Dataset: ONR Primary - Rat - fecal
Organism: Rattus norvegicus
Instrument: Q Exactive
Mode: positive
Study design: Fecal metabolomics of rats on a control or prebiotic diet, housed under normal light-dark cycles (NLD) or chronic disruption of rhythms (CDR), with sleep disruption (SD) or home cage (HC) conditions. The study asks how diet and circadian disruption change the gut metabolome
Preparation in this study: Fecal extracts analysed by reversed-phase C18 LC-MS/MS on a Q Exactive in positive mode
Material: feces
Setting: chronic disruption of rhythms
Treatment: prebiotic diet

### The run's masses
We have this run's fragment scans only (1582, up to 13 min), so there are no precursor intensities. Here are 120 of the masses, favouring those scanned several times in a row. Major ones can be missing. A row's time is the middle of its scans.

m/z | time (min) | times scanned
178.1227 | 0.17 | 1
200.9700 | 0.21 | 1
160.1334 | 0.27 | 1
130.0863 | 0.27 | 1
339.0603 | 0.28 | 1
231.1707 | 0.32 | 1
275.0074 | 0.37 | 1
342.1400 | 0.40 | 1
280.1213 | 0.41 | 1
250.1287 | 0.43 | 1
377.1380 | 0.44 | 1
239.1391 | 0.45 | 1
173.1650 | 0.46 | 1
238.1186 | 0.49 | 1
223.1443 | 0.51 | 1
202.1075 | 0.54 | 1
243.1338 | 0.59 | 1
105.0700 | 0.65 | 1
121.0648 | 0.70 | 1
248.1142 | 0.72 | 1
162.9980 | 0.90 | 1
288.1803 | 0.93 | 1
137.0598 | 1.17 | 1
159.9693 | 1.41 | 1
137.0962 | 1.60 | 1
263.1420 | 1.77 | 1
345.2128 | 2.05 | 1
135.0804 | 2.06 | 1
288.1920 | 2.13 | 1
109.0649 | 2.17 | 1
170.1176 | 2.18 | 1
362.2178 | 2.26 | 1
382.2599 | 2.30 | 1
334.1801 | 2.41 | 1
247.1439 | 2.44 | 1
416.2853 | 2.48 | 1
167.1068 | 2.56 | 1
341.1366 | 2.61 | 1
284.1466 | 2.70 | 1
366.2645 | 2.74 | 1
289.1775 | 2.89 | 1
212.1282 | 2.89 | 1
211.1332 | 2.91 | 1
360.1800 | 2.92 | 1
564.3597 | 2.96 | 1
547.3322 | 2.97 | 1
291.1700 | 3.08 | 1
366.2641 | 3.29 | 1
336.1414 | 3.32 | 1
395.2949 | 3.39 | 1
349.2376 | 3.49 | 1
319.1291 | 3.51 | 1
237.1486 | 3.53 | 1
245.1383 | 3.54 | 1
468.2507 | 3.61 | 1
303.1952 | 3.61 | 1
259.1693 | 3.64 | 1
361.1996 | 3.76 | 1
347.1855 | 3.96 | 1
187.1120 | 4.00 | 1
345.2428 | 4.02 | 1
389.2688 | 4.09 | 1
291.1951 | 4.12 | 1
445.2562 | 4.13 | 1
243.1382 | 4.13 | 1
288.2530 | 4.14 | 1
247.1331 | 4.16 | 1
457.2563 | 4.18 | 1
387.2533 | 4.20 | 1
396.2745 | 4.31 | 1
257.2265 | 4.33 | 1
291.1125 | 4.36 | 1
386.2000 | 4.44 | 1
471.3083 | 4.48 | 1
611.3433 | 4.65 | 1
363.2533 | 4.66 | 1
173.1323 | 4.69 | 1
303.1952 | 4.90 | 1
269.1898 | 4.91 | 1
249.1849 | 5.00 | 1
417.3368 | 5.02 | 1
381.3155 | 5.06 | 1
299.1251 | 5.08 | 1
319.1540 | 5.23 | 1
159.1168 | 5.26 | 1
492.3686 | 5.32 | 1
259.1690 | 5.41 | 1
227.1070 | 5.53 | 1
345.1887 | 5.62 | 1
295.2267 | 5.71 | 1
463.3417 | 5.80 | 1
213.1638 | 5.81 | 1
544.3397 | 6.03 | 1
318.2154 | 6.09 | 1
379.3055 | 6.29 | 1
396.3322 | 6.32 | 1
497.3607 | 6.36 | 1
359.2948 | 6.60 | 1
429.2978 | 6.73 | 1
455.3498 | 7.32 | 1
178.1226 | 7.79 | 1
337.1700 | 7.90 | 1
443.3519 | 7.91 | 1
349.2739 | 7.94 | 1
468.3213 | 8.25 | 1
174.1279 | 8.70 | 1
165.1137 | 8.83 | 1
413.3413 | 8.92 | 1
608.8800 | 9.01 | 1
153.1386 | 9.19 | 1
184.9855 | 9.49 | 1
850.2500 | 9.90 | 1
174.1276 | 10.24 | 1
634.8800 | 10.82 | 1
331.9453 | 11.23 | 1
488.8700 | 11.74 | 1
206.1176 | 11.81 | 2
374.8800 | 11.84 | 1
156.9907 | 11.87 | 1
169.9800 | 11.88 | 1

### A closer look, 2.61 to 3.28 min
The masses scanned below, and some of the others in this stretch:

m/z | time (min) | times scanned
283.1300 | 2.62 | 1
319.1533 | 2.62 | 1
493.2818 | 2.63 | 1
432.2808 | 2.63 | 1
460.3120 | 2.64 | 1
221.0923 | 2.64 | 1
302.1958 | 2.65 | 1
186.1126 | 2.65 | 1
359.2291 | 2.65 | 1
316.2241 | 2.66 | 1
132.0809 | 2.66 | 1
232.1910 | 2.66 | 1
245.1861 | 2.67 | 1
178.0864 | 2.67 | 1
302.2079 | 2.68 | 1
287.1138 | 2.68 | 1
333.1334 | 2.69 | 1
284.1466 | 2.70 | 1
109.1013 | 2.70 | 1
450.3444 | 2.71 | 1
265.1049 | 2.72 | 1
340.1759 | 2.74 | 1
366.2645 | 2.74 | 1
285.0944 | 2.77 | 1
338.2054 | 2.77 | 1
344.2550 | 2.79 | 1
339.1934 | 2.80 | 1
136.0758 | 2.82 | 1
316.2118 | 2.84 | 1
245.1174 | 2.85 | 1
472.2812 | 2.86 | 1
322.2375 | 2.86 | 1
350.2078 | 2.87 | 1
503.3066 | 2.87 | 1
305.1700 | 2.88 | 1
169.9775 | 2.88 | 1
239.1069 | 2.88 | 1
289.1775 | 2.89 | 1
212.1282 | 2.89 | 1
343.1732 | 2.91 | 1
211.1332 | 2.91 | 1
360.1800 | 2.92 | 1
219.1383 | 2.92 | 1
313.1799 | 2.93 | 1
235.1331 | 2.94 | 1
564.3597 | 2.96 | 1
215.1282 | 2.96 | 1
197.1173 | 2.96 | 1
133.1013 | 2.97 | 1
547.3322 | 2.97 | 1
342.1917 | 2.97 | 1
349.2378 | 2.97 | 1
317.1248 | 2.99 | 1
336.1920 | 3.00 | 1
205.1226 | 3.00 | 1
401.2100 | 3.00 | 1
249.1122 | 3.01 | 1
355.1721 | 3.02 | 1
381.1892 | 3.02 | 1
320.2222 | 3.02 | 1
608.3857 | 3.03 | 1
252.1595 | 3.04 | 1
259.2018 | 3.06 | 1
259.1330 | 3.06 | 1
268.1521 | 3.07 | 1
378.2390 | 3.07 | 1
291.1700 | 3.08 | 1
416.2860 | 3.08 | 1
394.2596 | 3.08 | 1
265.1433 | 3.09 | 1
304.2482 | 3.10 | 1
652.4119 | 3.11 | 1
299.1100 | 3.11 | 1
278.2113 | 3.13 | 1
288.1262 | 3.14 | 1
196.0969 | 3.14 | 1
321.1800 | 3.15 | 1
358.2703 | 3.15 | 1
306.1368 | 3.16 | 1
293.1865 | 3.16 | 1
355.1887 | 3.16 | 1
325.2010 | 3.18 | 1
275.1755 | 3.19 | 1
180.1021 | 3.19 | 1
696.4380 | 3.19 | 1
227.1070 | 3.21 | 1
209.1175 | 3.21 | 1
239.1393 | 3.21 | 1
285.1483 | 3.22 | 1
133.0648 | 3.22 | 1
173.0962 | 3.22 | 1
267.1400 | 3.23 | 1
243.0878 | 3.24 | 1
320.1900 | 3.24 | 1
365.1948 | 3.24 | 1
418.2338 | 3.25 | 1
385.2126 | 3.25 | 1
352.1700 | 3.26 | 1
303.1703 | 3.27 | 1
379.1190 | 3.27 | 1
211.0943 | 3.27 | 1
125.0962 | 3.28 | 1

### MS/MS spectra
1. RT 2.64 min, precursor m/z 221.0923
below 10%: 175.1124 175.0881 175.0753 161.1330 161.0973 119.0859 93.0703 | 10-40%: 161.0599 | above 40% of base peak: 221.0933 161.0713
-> C11H13N2O3+; most likely C11H12N2O3 as [M+H]+. No structure assigned. Confidence 0.83.
Fragment ions: 93.0703 = C7H9+; 119.0859 = C9H11+; 161.0599 = C10H9O2+; 161.0713 = C9H9N2O+; 221.0933 = precursor

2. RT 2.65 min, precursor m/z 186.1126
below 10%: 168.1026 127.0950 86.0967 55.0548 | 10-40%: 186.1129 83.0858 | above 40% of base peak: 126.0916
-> Composition C9H16NO3+; not identified further. Confidence 0.99.
Fragment ions: 55.0548 = C4H7+; 83.0858 = C6H11+; 126.0916 = C7H12NO+; 186.1129 = precursor

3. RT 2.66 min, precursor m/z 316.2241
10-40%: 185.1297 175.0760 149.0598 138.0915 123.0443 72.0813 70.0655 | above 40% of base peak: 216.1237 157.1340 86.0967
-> Best ion formula, uncertain: C15H30N3O4+. This scan alone may not settle the call. Confidence 0.73.
Ranked candidates for C15H29N3O4 [M+H]+: Ala-Ile-Ile, CCC(C)C(NC(=O)C(NC(=O)C(C)N)C(C)CC)C(=O)O (0.05); Ala-Ile-Leu, CCC(C)C(NC(=O)C(C)N)C(=O)NC(CC(C)C)C(=O)O (0.04); Ala-Leu-Ile, CCC(C)C(NC(=O)C(CC(C)C)NC(=O)C(C)N)C(=O)O (0.03); not listed (0.88)
Fragment ions: 70.0655 = C4H8N+; 72.0813 = C4H10N+; 86.0967 = C5H12N+; 123.0443 = C7H7O2+; 138.0915 = C8H12NO+; 149.0598 = C9H9O2+; 157.1340 = C8H17N2O+; 185.1297 = C9H17N2O2+; 216.1237 = C10H18NO4+

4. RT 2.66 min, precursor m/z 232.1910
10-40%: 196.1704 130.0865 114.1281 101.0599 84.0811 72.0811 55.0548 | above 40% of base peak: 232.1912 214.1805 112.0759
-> C12H26NO3+; most likely C12H25NO3 as [M+H]+. No structure assigned. Confidence 0.96.
Fragment ions: 55.0548 = C4H7+; 72.0811 = C4H10N+; 84.0811 = C5H10N+; 101.0599 = C5H9O2+; 112.0759 = C6H10NO+; 114.1281 = C7H16N+; 130.0865 = C6H12NO2+; 196.1704 = C12H22NO+; 214.1805 = C12H24NO2+; 232.1912 = precursor

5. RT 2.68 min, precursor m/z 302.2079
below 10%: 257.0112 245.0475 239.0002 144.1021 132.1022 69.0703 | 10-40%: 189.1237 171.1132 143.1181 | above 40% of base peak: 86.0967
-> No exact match. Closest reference: Leucylvaline, CC(C)CC(N)C(=O)NC(C(=O)O)C(C)C ([M+H]+ 231.1703), shifted by +71.0371 (+C3H5NO). Formula C14H27N3O4, [M+H]+. Treat the relationship as a lead only.
Fragment ions: 69.0703 = C5H9+; 86.0967 = C5H12N+; 132.1022 = C6H14NO2+; 143.1181 = C7H15N2O+; 189.1237 = C8H17N2O3+

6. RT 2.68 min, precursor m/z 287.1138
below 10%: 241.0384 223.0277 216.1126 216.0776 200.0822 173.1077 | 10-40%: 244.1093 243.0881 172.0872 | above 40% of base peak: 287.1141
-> Tentatively 10-(2-hydroxyethyl)-7,8-dimethylbenzo[g]pteridine-2,4-dione, Cc1cc2nc3c(=O)[nH]c(=O)nc-3n(CCO)c2cc1C (C14H14N4O3, [M+H]+). Confidence 0.66.
Ranked candidates for C14H14N4O3 [M+H]+: 10-(2-hydroxyethyl)-7,8-dimethylbenzo[g]pteridine-2,4-dione, Cc1cc2nc3c(=O)[nH]c(=O)nc-3n(CCO)c2cc1C (0.66); not listed (0.34)
Fragment ions: 172.0872 = C10H10N3+; 173.1077 = C11H13N2+; 200.0822 = C11H10N3O+; 216.0776 = C11H10N3O2+; 216.1126 = C12H14N3O+; 243.0881 = C12H11N4O2+; 244.1093 = C13H14N3O2+; 287.1141 = precursor

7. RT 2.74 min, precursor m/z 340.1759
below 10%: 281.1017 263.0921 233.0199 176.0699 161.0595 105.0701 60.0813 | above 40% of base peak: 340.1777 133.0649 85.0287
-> Composition C17H26NO6+; not identified further. Confidence 1.00. Class: Fatty Acyls.
Fragment ions: 60.0813 = C3H10N+; 85.0287 = C4H5O2+; 105.0701 = C8H9+; 133.0649 = C9H9O+; 161.0595 = C10H9O2+; 176.0699 = C10H10NO2+; 263.0921 = C14H15O5+; 281.1017 = C14H17O6+; 340.1777 = precursor

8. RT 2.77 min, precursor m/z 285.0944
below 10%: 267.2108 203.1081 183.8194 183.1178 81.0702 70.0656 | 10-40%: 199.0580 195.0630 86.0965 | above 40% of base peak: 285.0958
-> By mass alone: 81.0702 C6H9+, 70.0656 C4H8N+.

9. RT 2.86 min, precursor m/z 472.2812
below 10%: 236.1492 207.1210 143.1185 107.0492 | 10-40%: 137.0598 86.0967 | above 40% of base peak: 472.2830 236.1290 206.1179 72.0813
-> Best ion formula, uncertain: C26H38N3O5+. Confidence 0.57.
Ranked candidates for C26H37N3O5 [M+H]+: COc1cc(CCC(=O)NCCCCNCCCNC(=O)CCc2ccc(O)cc2)ccc1O (in silico) (0.11); not listed (0.89)
Fragment ions: 72.0813 = C4H10N+; 86.0967 = C5H12N+; 107.0492 = C7H7O+; 137.0598 = C8H9O2+; 143.1185 = C7H15N2O+; 206.1179 = C12H16NO2+; 236.1290 = C13H18NO3+; 236.1492 = C10H22NO5+; 472.2830 = precursor

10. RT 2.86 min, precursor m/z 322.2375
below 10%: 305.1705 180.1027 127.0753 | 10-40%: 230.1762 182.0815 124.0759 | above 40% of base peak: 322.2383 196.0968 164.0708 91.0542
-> Composition C19H32NO3+; not identified further. Confidence 0.99.
Ranked candidates for C19H32NO3 [M]+: C[N+](C)(CCCCCCCCC(O)C(=O)O)Cc1ccccc1 (in silico) (0.20); not listed (0.80)
Fragment ions: 91.0542 = C7H7+; 124.0759 = C7H10NO+; 127.0753 = C7H11O2+; 164.0708 = C9H10NO2+; 180.1027 = C10H14NO2+; 182.0815 = C9H12NO3+; 196.0968 = C10H14NO3+; 230.1762 = C12H24NO3+; 322.2383 = precursor

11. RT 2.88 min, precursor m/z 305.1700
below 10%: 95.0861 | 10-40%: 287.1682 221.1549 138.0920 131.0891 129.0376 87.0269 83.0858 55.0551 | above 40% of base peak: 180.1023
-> By mass alone: 138.0920 C8H12NO+, 95.0861 C7H11+, 83.0858 C6H11+.

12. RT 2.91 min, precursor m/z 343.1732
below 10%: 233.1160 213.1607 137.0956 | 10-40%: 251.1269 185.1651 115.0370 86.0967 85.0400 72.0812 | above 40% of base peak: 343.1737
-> By mass alone: 86.0967 C5H12N+, 85.0400 C3H5N2O+, 72.0812 C4H10N+. Possible markers: 86.0967 (leucine or isoleucine immonium).

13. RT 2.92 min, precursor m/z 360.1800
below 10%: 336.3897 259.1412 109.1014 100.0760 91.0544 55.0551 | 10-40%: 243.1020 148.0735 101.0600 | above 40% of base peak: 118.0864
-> Formula candidates: C20H26NO5+ 0.67. If C20H26NO5+: assigned ions: 243.1020 C15H15O3+, 118.0864 C5H12NO2+, 109.1014 C8H13+, 101.0600 C5H9O2+, 100.0760 C5H10NO+, 91.0544 C7H7+.

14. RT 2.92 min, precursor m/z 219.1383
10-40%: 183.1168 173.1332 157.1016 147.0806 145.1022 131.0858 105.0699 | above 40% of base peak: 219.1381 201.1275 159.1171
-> Composition C14H19O2+; not identified further. Confidence 1.00.
Fragment ions: 105.0699 = C8H9+; 131.0858 = C10H11+; 145.1022 = C11H13+; 147.0806 = C10H11O+; 157.1016 = C12H13+; 159.1171 = C12H15+; 173.1332 = C13H17+; 183.1168 = C14H15+; 201.1275 = C14H17O+; 219.1381 = precursor

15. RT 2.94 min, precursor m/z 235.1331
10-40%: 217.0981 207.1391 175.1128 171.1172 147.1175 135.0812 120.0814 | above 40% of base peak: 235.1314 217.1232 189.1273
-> Mass differences fit H2O to 217.1232, CO to 207.1391, CH2O2 to 189.1273, C2H4O2 to 175.1128. By mass alone: 171.1172 C13H15+, 147.1175 C11H15+, 135.0812 C9H11O+.

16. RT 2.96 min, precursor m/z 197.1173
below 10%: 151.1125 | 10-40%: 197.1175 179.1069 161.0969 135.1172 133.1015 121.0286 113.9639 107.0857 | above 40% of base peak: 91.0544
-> Composition C11H17O3+; not identified further. Confidence 1.00.
Fragment ions: 91.0544 = C7H7+; 107.0857 = C8H11+; 133.1015 = C10H13+; 135.1172 = C10H15+; 151.1125 = C10H15O+; 161.0969 = C11H13O+; 179.1069 = C11H15O2+; 197.1175 = precursor

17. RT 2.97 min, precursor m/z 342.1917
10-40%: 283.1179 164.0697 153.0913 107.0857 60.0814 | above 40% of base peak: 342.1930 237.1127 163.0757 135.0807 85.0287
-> CAR 10:3;O2, C17H27NO6, [M+H]+; acylcarnitine by its class-specific fragments.
Fragment ions: 60.0814 = C3H10N+; 85.0287 = C4H5O2+; 107.0857 = C8H11+; 135.0807 = C9H11O+; 153.0913 = C9H13O2+; 163.0757 = C10H11O2+; 237.1127 = C13H17O4+; 283.1179 = C14H19O6+; 342.1930 = precursor

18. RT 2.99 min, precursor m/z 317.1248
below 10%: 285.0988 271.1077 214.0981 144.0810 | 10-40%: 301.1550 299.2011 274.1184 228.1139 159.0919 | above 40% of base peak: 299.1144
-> C15H17N4O4+; most likely C15H16N4O4 as [M+H]+. No structure assigned. Confidence 0.84. Class: Pteridines and derivatives.
Fragment ions: 144.0810 = C10H10N+; 159.0919 = C10H11N2+; 214.0981 = C12H12N3O+; 228.1139 = C13H14N3O+; 274.1184 = C14H16N3O3+; 285.0988 = C14H13N4O3+; 299.1144 = C15H15N4O3+

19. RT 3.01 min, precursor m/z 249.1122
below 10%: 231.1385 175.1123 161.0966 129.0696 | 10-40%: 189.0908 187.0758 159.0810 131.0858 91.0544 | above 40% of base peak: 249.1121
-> Composition C14H17O4+; not identified further. Confidence 0.99.
Fragment ions: 91.0544 = C7H7+; 129.0696 = C10H9+; 131.0858 = C10H11+; 159.0810 = C11H11O+; 161.0966 = C11H13O+; 175.1123 = C12H15O+; 187.0758 = C12H11O2+; 189.0908 = C12H13O2+; 249.1121 = precursor

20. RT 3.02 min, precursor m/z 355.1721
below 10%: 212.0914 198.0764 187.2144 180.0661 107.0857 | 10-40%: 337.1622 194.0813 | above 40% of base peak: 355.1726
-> Formula candidates: C13H27N2O9+ 0.15. Mass differences fit H2O to 337.1622. By mass alone: 107.0857 C8H11+.

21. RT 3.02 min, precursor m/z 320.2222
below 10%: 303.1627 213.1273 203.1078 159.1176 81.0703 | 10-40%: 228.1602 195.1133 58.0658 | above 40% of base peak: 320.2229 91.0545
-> Composition C19H30NO3+; not identified further. Confidence 0.99.
Fragment ions: 58.0658 = C3H8N+; 81.0703 = C6H9+; 91.0545 = C7H7+; 159.1176 = C12H15+; 203.1078 = C13H15O2+; 228.1602 = C12H22NO3+; 320.2229 = precursor

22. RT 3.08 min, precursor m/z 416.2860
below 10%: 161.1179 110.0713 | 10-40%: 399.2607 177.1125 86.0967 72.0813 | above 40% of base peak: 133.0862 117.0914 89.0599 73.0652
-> Composition C18H42NO9+; not identified further. Confidence 1.00.
Fragment ions: 73.0652 = C4H9O+; 89.0599 = C4H9O2+; 117.0914 = C6H13O2+; 133.0862 = C6H13O3+; 161.1179 = C8H17O3+; 177.1125 = C8H17O4+; 399.2607 = C18H39O9+

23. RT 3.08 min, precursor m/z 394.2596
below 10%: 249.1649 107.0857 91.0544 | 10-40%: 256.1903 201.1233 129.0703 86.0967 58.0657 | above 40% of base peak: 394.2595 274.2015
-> Formula candidates: C22H36NO5+ 0.65. If C22H36NO5+: assigned ions: 274.2015 C14H28NO4+, 256.1903 C14H26NO3+, 249.1649 C19H21+, 129.0703 C10H9+, 107.0857 C8H11+, 91.0544 C7H7+, 86.0967 C5H12N+, 58.0657 C3H8N+.

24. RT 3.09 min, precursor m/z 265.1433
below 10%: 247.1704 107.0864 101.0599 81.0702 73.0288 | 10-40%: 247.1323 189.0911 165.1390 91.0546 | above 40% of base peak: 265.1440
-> Mass differences fit H2O to 247.1323. By mass alone: 101.0599 C5H9O2+, 91.0546 C7H7+, 81.0702 C6H9+, 73.0288 C3H5O2+. Possible markers: 91.0546 (benzyl or tropylium).

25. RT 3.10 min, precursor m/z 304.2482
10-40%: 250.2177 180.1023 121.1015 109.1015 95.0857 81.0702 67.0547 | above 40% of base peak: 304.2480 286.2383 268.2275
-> C16H34NO4+; most likely C16H33NO4 as [M+H]+. No structure assigned. Confidence 0.96.
Fragment ions: 67.0547 = C5H7+; 81.0702 = C6H9+; 95.0857 = C7H11+; 109.1015 = C8H13+; 121.1015 = C9H13+; 250.2177 = C16H28NO+; 268.2275 = C16H30NO2+; 286.2383 = C16H32NO3+; 304.2480 = precursor

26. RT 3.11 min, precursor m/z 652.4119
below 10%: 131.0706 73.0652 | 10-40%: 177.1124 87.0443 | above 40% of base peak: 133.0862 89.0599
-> [M+NH4]+ of C28H58O15. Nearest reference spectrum HO-PEG14-OH, OCCOCCOCCOCCOCCOCCOCCOCCOCCOCCOCCOCCOCCOCCO; the fit is partial, so an isomer is as likely.
Fragment ions: 73.0652 = C4H9O+; 87.0443 = C4H7O2+; 89.0599 = C4H9O2+; 131.0706 = C6H11O3+; 133.0862 = C6H13O3+; 177.1124 = C8H17O4+

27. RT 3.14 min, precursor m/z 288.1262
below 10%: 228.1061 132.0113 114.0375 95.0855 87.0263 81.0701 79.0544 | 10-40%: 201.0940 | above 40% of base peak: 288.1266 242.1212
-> Composition C13H22NO4S+; not identified further. Confidence 0.91. Class: Carboxylic acids and derivatives.
Fragment ions: 95.0855 = C7H11+; 114.0375 = C5H8NS+; 132.0113 = C4H6NO2S+; 201.0940 = C10H17O2S+; 228.1061 = C11H18NO2S+; 242.1212 = C12H20NO2S+; 288.1266 = precursor

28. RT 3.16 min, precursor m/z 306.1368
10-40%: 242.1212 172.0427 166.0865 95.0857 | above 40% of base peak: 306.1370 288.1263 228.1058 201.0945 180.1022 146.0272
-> C13H24NO5S+; most likely C13H23NO5S as [M+H]+. No structure assigned. Confidence 0.96. Class: Carboxylic acids and derivatives.
Fragment ions: 95.0857 = C7H11+; 146.0272 = C5H8NO2S+; 166.0865 = C9H12NO2+; 172.0427 = C7H10NO2S+; 180.1022 = C10H14NO2+; 201.0945 = C10H17O2S+; 228.1058 = C11H18NO2S+; 242.1212 = C12H20NO2S+; 288.1263 = C13H22NO4S+; 306.1370 = precursor

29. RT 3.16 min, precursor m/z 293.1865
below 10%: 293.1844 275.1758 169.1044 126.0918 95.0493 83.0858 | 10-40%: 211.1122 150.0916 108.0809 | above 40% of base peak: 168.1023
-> Composition C16H25N2O3+; not identified further. Confidence 0.98.
Fragment ions: 83.0858 = C6H11+; 95.0493 = C6H7O+; 108.0809 = C7H10N+; 126.0918 = C7H12NO+; 150.0916 = C9H12NO+; 168.1023 = C9H14NO2+; 211.1122 = C15H15O+; 275.1758 = C16H23N2O2+; 293.1844 = precursor

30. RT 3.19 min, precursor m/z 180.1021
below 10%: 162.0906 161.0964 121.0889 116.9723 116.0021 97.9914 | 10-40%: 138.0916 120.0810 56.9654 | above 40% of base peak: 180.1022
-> Composition C10H14NO2+; not identified further. Confidence 0.99.
Fragment ions: 120.0810 = C8H10N+; 121.0889 = C8H11N+•; 138.0916 = C8H12NO+; 180.1022 = precursor

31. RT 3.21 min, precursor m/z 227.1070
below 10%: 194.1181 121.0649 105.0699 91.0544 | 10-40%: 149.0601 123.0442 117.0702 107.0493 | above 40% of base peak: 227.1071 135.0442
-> C15H15O2+; most likely C15H14O2 as [M+H]+. No structure assigned. Confidence 0.91.
Ranked candidates for C15H14O2 [M+H]+: 5-[(E)-2-(4-methylphenyl)ethenyl]benzene-1,3-diol, Cc1ccc(C=Cc2cc(O)cc(O)c2)cc1 (0.15); not listed (0.85)
Fragment ions: 91.0544 = C7H7+; 105.0699 = C8H9+; 107.0493 = C7H7O+; 117.0702 = C9H9+; 121.0649 = C8H9O+; 123.0442 = C7H7O2+; 135.0442 = C8H7O2+; 149.0601 = C9H9O2+; 227.1071 = precursor

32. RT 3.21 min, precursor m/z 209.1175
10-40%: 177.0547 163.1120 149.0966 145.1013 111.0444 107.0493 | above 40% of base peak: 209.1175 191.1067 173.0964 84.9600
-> Composition C12H17O3+; not identified further. Confidence 1.00.
Fragment ions: 107.0493 = C7H7O+; 111.0444 = C6H7O2+; 145.1013 = C11H13+; 149.0966 = C10H13O+; 163.1120 = C11H15O+; 173.0964 = C12H13O+; 191.1067 = C12H15O2+; 209.1175 = precursor

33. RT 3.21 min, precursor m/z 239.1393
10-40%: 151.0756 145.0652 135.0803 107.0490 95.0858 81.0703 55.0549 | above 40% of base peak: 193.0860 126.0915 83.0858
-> C12H19N2O3+; most likely C12H18N2O3 as [M+H]+. No structure assigned. Confidence 0.86.
Fragment ions: 55.0549 = C4H7+; 81.0703 = C6H9+; 83.0858 = C6H11+; 95.0858 = C7H11+; 107.0490 = C7H7O+; 126.0915 = C7H12NO+; 135.0803 = C9H11O+; 145.0652 = C10H9O+; 151.0756 = C9H11O2+; 193.0860 = C11H13O3+

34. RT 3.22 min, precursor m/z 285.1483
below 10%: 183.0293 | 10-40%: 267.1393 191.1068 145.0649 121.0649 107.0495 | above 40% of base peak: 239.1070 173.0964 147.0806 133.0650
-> Composition C18H21O3+; not identified further. Confidence 1.00.
Fragment ions: 107.0495 = C7H7O+; 121.0649 = C8H9O+; 133.0650 = C9H9O+; 145.0649 = C10H9O+; 147.0806 = C10H11O+; 173.0964 = C12H13O+; 191.1068 = C12H15O2+; 239.1070 = C16H15O2+; 267.1393 = C18H19O2+

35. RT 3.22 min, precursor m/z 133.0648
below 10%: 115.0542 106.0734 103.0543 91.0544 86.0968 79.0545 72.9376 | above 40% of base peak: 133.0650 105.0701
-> Composition C9H9O+; not identified further. Confidence 1.00.
Fragment ions: 79.0545 = C6H7+; 91.0544 = C7H7+; 105.0701 = C8H9+; 133.0650 = precursor

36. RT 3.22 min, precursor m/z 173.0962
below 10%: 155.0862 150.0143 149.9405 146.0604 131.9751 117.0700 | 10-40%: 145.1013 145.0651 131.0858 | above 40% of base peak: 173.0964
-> Composition C12H13O+; not identified further. Confidence 0.99.
Fragment ions: 117.0700 = C9H9+; 131.0858 = C10H11+; 145.0651 = C10H9O+; 145.1013 = C11H13+; 155.0862 = C12H11+; 173.0964 = precursor

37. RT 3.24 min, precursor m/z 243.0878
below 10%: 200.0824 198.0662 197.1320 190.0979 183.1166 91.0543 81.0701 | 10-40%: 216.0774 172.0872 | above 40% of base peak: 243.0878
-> Putatively lumichrome (C12H10N4O2, [M+H]+): Cc1cc2nc3[nH]c(=O)[nH]c(=O)c3nc2cc1C.
Fragment ions: 172.0872 = C10H10N3+; 198.0662 = C11H8N3O+; 200.0824 = C11H10N3O+; 216.0774 = C11H10N3O2+; 243.0878 = precursor

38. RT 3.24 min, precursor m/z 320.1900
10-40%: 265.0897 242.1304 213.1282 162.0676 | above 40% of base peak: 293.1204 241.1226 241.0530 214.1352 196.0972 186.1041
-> Unassigned.

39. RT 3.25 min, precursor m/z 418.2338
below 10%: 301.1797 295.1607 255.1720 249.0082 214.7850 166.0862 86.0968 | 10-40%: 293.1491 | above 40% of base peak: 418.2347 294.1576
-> Formula candidates: C22H32N3O5+ 0.60. If right, neutral C22H31N3O5, [M+H]+. If C22H32N3O5+: assigned product ions: 301.1797 C19H25O3+, 293.1491 C15H21N2O4+, 166.0862 C9H12NO2+, 86.0968 C5H12N+.

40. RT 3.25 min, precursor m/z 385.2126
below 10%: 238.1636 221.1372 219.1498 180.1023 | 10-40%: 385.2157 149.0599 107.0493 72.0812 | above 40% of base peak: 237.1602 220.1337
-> Composition C22H29N2O4+; not identified further. Confidence 0.98.
Fragment ions: 72.0812 = C4H10N+; 107.0493 = C7H7O+; 149.0599 = C9H9O2+; 180.1023 = C10H14NO2+; 219.1498 = C13H19N2O+; 220.1337 = C13H18NO2+; 237.1602 = C13H21N2O2+; 385.2157 = precursor

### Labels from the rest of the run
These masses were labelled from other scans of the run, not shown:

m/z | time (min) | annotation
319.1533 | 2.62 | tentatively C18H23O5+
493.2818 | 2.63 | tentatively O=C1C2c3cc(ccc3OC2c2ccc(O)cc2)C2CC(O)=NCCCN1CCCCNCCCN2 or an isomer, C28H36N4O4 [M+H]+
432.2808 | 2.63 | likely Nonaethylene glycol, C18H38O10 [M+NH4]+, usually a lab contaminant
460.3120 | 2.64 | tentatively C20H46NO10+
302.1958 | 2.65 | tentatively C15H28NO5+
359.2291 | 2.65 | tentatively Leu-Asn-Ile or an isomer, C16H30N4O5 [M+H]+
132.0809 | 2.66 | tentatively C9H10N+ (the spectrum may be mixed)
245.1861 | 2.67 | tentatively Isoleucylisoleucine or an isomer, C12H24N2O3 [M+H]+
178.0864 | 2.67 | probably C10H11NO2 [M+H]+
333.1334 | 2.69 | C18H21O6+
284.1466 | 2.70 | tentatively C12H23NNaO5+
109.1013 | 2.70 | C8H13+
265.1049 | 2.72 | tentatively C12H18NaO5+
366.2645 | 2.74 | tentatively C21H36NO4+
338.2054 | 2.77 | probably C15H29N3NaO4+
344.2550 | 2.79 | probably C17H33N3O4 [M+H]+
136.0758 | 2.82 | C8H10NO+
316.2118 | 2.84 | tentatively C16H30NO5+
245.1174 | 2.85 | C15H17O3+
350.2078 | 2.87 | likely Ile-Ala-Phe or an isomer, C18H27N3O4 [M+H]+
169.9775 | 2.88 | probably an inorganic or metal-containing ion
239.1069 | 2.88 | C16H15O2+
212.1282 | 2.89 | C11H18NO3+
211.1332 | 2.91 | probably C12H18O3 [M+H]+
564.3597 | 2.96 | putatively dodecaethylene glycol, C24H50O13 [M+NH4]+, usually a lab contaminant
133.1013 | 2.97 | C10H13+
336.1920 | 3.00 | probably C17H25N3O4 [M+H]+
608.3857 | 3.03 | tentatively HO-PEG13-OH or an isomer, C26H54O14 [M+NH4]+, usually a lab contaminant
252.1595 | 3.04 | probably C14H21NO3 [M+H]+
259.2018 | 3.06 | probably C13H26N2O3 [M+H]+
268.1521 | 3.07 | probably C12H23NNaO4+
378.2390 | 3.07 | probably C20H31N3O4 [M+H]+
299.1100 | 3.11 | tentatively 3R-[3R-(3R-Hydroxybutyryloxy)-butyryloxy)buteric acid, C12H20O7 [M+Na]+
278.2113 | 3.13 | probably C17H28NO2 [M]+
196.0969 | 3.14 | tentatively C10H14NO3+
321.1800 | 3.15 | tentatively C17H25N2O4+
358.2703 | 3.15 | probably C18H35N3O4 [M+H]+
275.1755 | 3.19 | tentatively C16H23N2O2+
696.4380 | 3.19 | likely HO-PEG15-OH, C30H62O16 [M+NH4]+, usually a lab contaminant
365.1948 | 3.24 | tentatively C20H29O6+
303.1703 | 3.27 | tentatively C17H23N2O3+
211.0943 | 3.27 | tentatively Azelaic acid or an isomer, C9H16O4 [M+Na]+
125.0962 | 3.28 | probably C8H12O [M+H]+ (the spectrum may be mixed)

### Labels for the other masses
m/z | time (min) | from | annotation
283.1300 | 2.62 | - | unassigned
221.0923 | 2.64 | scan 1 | probably C11H12N2O3 [M+H]+
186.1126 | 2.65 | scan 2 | C9H16NO3+
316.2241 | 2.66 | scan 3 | tentatively C15H30N3O4+
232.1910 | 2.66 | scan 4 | probably C12H25NO3 [M+H]+
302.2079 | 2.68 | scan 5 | probably C14H27N3O4 [M+H]+
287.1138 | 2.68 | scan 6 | tentatively 10-(2-hydroxyethyl)-7,8-dimethylbenzo[g]pteridine-2,4-dione, C14H14N4O3 [M+H]+
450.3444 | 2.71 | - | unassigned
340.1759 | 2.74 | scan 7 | C17H26NO6+
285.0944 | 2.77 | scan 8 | unassigned
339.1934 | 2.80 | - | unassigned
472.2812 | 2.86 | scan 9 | tentatively C26H38N3O5+
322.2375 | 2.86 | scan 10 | C19H32NO3+
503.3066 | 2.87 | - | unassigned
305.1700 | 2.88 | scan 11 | unassigned
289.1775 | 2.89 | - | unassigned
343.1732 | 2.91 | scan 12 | unassigned
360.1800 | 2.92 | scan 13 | unassigned
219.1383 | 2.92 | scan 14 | C14H19O2+
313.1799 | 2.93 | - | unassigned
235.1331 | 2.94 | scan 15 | unassigned
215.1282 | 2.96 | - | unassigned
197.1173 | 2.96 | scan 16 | C11H17O3+
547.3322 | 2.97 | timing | probably [M+H]+ of the molecule that gives 564.3597 (putatively dodecaethylene glycol), usually a lab contaminant
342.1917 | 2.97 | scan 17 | CAR 10:3;O2, C17H27NO6 [M+H]+
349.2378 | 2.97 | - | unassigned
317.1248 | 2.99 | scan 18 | probably C15H16N4O4 [M+H]+
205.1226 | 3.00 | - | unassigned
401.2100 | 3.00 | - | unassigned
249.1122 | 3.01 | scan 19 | C14H17O4+
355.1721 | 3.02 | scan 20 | unassigned
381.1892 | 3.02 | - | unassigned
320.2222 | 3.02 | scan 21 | C19H30NO3+
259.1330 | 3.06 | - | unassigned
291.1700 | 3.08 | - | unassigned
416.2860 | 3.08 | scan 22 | C18H42NO9+
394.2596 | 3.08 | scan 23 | unassigned
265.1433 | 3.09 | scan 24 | unassigned
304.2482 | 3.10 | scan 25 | probably C16H33NO4 [M+H]+
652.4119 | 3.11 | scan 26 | tentatively HO-PEG14-OH or an isomer, C28H58O15 [M+NH4]+, usually a lab contaminant
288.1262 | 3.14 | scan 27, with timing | probably [M+H-H2O]+ of the molecule that gives 306.1368 (C13H23NO5S)
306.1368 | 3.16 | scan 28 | probably C13H23NO5S [M+H]+
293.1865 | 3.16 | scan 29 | C16H25N2O3+
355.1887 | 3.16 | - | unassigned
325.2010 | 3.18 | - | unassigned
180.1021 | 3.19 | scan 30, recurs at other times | C10H14NO2+ (perhaps background, or a peak's tail)
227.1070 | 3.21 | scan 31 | probably C15H14O2 [M+H]+
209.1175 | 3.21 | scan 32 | C12H17O3+
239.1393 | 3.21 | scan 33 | probably C12H18N2O3 [M+H]+
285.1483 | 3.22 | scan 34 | C18H21O3+
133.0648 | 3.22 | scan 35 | C9H9O+
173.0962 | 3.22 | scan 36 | C12H13O+
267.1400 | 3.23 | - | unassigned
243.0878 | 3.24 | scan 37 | putatively lumichrome, C12H10N4O2 [M+H]+
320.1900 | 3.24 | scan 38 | unassigned
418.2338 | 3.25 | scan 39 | unassigned
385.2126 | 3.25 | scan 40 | C22H29N2O4+
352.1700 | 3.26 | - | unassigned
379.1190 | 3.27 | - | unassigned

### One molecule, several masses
- At 2.96 min, 2 masses probably come from one molecule, putatively dodecaethylene glycol (C24H50O13), usually a lab contaminant: 564.3597 [M+NH4]+ and 547.3322 [M+H]+.
- At 3.16 min, 2 masses probably come from one molecule, C13H23NO5S: 306.1368 [M+H]+ and 288.1262 [M+H-H2O]+.